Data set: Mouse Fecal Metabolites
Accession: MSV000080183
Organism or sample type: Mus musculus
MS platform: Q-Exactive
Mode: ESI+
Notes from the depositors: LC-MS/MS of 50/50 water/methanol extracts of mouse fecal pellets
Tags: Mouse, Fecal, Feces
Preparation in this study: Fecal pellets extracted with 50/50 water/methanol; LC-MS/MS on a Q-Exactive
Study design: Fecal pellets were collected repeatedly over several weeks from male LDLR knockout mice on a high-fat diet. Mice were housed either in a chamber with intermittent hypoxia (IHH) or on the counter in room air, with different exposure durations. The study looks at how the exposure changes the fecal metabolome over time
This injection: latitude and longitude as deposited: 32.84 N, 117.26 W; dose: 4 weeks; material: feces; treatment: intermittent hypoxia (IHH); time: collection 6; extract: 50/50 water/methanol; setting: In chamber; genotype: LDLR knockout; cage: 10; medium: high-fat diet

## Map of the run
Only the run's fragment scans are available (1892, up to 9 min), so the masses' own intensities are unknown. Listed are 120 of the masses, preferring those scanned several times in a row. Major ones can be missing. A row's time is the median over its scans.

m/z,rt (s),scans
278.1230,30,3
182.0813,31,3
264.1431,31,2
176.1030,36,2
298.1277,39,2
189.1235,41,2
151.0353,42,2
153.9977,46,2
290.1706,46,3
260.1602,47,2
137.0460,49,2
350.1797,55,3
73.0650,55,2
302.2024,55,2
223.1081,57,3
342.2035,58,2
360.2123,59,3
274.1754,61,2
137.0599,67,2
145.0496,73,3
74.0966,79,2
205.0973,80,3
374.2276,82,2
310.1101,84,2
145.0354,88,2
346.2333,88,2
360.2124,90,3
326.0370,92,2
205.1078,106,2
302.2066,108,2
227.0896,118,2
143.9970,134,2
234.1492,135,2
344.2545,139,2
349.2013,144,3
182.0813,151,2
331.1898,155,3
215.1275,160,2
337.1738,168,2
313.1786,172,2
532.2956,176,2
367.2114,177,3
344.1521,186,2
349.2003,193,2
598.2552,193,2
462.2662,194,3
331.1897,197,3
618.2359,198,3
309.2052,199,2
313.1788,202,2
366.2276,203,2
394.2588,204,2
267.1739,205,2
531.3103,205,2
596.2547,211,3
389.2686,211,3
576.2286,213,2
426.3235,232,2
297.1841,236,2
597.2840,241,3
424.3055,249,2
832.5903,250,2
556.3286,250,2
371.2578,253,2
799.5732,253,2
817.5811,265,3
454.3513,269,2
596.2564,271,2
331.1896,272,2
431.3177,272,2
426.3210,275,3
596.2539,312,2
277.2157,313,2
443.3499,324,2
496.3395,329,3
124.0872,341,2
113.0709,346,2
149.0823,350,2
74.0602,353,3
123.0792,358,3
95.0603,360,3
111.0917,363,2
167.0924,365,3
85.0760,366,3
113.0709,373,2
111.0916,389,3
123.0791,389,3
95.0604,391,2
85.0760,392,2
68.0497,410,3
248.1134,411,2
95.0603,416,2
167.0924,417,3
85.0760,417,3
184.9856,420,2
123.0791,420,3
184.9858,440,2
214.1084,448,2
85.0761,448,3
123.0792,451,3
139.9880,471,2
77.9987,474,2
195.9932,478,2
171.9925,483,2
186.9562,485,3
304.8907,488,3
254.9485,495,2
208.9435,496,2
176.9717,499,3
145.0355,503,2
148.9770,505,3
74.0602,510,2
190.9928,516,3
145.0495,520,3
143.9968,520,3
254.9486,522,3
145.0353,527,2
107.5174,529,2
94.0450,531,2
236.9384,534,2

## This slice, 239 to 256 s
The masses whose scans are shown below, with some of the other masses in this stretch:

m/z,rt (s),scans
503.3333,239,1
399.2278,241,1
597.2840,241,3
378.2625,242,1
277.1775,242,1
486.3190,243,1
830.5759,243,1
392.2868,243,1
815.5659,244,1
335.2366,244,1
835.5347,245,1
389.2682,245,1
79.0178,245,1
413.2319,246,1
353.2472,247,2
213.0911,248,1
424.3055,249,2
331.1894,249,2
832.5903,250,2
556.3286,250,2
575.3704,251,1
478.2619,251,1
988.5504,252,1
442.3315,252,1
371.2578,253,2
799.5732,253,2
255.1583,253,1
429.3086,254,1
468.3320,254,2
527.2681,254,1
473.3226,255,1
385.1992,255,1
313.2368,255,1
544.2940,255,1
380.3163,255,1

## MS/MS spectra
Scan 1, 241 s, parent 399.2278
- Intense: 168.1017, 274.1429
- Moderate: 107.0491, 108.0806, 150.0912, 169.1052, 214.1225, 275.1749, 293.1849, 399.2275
Likely formula C23H30N2O4 ([M+H]+, ion C23H31N2O4+).
Assigned peaks: 399.2275 precursor; 293.1849 C16H25N2O3+; 275.1749 C16H23N2O2+; 274.1429 C16H20NO3+; 214.1225 C14H16NO+; 168.1017 C9H14NO2+; 150.0912 C9H12NO+; 108.0806 C7H10N+; 107.0491 C7H7O+

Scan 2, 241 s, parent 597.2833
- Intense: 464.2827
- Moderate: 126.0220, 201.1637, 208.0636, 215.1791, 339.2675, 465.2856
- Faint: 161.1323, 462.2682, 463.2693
Likely Taurochenodeoxycholic acid 3-sulfate, CC(CCC(=O)NCCS(=O)(=O)O)C1CCC2C3C(O)CC4CC(OS(=O)(=O)O)CCC4(C)C3CCC12C or a close isomer (C26H45NO9S2, [M+NH4]+).
Chance of each structure for C26H45NO9S2 [M+NH4]+: 0.38 Taurochenodeoxycholic acid 3-sulfate, CC(CCC(=O)NCCS(=O)(=O)O)C1CCC2C3C(O)CC4CC(OS(=O)(=O)O)CCC4(C)C3CCC12C; 0.12 Taurochenodeoxycholic acid 7-sulfate, CC(CCC(=O)NCCS(=O)(=O)O)C1CCC2C3C(OS(=O)(=O)O)CC4CC(O)CCC4(C)C3CCC12C; 0.09 taurodeoxycholic acid 3-sulfate, CC(CCC(=O)NCCS(=O)(=O)O)C1CCC2C3CCC4CC(OS(=O)(=O)O)CCC4(C)C3CC(O)C12C; 0.41 not listed
Assigned peaks: 339.2675 C24H35O+; 215.1791 C16H23+; 208.0636 C7H14NO4S+; 201.1637 C15H21+; 161.1323 C12H17+; 126.0220 C2H8NO3S+

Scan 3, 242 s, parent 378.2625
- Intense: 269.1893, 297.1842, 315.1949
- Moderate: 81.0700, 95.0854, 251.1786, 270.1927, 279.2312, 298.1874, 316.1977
Likely formula C22H32O4 ([M+NH4]+, ion C22H36NO4+). Class: Prenol lipids.
Assigned peaks: 315.1949 C20H27O3+; 297.1842 C20H25O2+; 279.2312 C18H31O2+; 269.1893 C19H25O+; 251.1786 C19H23+; 95.0854 C7H11+; 81.0700 C6H9+

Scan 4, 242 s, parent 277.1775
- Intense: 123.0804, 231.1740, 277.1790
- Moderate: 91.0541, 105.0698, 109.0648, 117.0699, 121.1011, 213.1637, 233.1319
Low-mass fragments fit 121.1011 C9H13+. No confident formula. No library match.

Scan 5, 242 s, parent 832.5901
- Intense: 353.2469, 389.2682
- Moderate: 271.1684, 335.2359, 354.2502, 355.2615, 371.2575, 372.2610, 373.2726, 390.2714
Tentative composition C48H82NO10+.
Assigned peaks: 389.2682 C24H37O4+; 373.2726 C24H37O3+; 371.2575 C24H35O3+; 355.2615 C24H35O2+; 353.2469 C24H33O2+; 335.2359 C24H31O+; 271.1684 C18H23O2+

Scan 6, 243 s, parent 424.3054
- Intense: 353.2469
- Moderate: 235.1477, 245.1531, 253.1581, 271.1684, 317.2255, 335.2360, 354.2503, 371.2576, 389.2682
[M+NH4]+ of C24H38O5; best candidate, uncertain: 7-Ketodeoxycholic acid, CC(CCC(=O)O)C1CCC2C3C(=O)CC4CC(O)CCC4(C)C3CC(O)C12C.
Chance of each structure for C24H38O5 [M+NH4]+: 0.66 7-Ketodeoxycholic acid, CC(CCC(=O)O)C1CCC2C3C(=O)CC4CC(O)CCC4(C)C3CC(O)C12C; 0.34 not listed
Assigned peaks: 389.2682 C24H37O4+; 371.2576 C24H35O3+; 353.2469 C24H33O2+; 335.2360 C24H31O+

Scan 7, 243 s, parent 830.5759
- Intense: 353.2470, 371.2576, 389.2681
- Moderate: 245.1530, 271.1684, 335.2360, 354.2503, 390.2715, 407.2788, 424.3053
[2M+NH4]+ of C24H38O5; best candidate, uncertain: 3-alpha-7-beta-12-keto, CC(CCC(=O)O)C1CCC2C3C(O)CC4CC(O)CCC4(C)C3CC(=O)C12C. Another ion of the same compound would help confirm this.
Assigned peaks: 424.3053 C24H42NO5+; 407.2788 C24H39O5+; 389.2681 C24H37O4+; 371.2576 C24H35O3+; 353.2470 C24H33O2+; 335.2360 C24H31O+; 271.1684 C18H23O2+; 245.1530 C16H21O2+

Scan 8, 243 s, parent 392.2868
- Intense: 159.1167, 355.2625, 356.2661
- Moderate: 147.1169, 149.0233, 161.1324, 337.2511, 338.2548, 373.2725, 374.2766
Likely formula C24H38O4 ([M+H]+, ion C24H39O4+). What was isolated is the M+1 isotope of that ion.

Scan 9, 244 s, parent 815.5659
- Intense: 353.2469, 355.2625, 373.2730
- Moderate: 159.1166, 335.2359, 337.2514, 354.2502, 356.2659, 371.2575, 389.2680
Low-mass fragments fit 159.1166 C12H15+. No confident formula. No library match.

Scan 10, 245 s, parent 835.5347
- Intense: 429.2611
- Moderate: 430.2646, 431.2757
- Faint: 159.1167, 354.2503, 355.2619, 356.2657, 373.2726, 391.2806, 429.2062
Elutes with scan 6, and together they fit one molecule, C24H38O5, as [M+NH4]+ there and [2M+Na]+ here. So this ion is probably C48H76NaO10+.

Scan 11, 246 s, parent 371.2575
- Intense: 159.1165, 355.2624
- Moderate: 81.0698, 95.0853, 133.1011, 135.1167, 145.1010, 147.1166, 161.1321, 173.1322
Appears at about the same time as scan 6, and the two masses fit one molecule, C24H38O5, as [M+NH4]+ there and [M+H-2H2O]+ here. That would make the ion C24H35O3+.
Assigned peaks: 173.1322 C13H17+; 161.1321 C12H17+; 159.1165 C12H15+; 147.1166 C11H15+; 145.1010 C11H13+; 135.1167 C10H15+; 133.1011 C10H13+; 95.0853 C7H11+; 81.0698 C6H9+

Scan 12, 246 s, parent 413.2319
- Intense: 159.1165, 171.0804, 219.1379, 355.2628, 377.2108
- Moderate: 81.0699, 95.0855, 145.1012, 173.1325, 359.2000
Tentative composition C25H33O5+.
Assigned peaks: 377.2108 C25H29O3+; 359.2000 C25H27O2+; 219.1379 C14H19O2+; 173.1325 C13H17+; 171.0804 C12H11O+; 159.1165 C12H15+; 145.1012 C11H13+; 95.0855 C7H11+; 81.0699 C6H9+

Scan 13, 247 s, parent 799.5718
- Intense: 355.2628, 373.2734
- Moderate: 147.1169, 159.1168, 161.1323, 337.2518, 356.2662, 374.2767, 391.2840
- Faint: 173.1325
Low-mass fragments fit 173.1325 C13H17+, 161.1323 C12H17+, 159.1168 C12H15+, 147.1169 C11H15+. No confident formula. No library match.

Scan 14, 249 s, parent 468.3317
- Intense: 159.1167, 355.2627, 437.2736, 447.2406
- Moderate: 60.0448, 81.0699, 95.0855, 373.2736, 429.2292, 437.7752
Tentative composition C26H46NO6+. A better scan would help confirm this.
Assigned peaks: 373.2736 C24H37O3+; 355.2627 C24H35O2+; 159.1167 C12H15+; 95.0855 C7H11+; 81.0699 C6H9+

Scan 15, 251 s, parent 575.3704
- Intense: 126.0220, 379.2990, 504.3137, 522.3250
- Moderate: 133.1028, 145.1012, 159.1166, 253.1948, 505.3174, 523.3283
[M+NH4]+ of C29H51NO7S; a weak lead is CC(CCCC(C)C1CCC2C3C(O)CC4CC(O)CCC4(C)C3CC(O)C12C)C(=O)NCCS(=O)(=O)O or something close to it. Class: Steroids and steroid derivatives.
Chance of each structure for C29H51NO7S [M+NH4]+: 0.27 CC(CCCC(C)C1CCC2C3C(O)CC4CC(O)CCC4(C)C3CC(O)C12C)C(=O)NCCS(=O)(=O)O; 0.03 CC(CCCC(C)C1CCC2C3C(O)CC4CC(O)CC(O)C4(C)C3CCC12C)C(=O)NCCS(=O)(=O)O; 0.70 not listed
Assigned peaks: 522.3250 C29H48NO5S+; 504.3137 C29H46NO4S+; 253.1948 C19H25+; 159.1166 C12H15+; 145.1012 C11H13+; 126.0220 C2H8NO3S+

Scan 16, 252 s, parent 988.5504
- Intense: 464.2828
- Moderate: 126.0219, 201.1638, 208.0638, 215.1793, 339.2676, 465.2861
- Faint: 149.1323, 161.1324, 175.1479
Low-mass fragments fit 161.1324 C12H17+, 149.1323 C11H17+. No confident formula. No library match.

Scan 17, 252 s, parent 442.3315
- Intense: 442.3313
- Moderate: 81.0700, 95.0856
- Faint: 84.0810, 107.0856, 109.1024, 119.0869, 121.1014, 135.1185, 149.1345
Low-mass fragments fit 121.1014 C9H13+, 109.1024 C8H13+, 107.0856 C8H11+, 95.0856 C7H11+, 84.0810 C5H10N+, 81.0700 C6H9+. Often a marker: 84.0810 (lysine or pipecolate immonium); isomers are possible. No confident formula. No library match.

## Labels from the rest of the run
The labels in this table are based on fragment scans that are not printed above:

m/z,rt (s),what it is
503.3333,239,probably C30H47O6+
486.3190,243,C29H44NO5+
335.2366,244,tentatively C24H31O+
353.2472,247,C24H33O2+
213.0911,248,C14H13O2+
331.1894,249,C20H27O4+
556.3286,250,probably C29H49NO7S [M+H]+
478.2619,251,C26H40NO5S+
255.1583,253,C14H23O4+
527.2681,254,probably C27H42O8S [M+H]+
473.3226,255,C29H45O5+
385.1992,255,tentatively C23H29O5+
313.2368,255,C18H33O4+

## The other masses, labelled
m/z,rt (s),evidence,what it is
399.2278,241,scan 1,probably C23H30N2O4 [M+H]+
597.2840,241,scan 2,"likely Taurochenodeoxycholic acid 3-sulfate or an isomer, C26H45NO9S2 [M+NH4]+"
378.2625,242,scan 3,probably C22H32O4 [M+NH4]+
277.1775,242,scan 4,no label
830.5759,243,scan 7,"tentatively 3-alpha-7-beta-12-keto, C24H38O5 [2M+NH4]+"
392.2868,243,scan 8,perhaps an isotope peak of C24H39O4+
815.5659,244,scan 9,no label
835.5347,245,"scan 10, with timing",probably [2M+Na]+ of the molecule that gives 424.3055 (tentatively 7-Ketodeoxycholic acid)
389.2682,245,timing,probably [M+H-H2O]+ of the molecule that gives 424.3055 (tentatively 7-Ketodeoxycholic acid)
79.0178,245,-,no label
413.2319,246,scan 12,tentatively C25H33O5+
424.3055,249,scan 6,"tentatively 7-Ketodeoxycholic acid, C24H38O5 [M+NH4]+"
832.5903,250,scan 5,tentatively C48H82NO10+
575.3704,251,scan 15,"tentatively CC(CCCC(C)C1CCC2C3C(O)CC4CC(O)CCC4(C)C3CC(O)C12C)C(=O)NCCS(=O)(=O)O or an isomer, C29H51NO7S [M+NH4]+"
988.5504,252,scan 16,no label
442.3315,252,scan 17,no label
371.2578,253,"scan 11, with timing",probably [M+H-2H2O]+ of the molecule that gives 424.3055 (tentatively 7-Ketodeoxycholic acid)
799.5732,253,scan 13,no label
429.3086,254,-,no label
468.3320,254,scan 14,tentatively C26H46NO6+
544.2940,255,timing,probably [M+NH4]+ of the molecule that gives 527.2681 (C27H42O8S)
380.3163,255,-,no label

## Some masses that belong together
- At 249 s, 4 masses probably come from one molecule, tentatively 7-Ketodeoxycholic acid (C24H38O5): 424.3055 [M+NH4]+, 389.2682 [M+H-H2O]+, 371.2578 [M+H-2H2O]+ and 835.5347 [2M+Na]+.
- At 254 s, 2 masses probably come from one molecule, C27H42O8S: 527.2681 [M+H]+ and 544.2940 [M+NH4]+.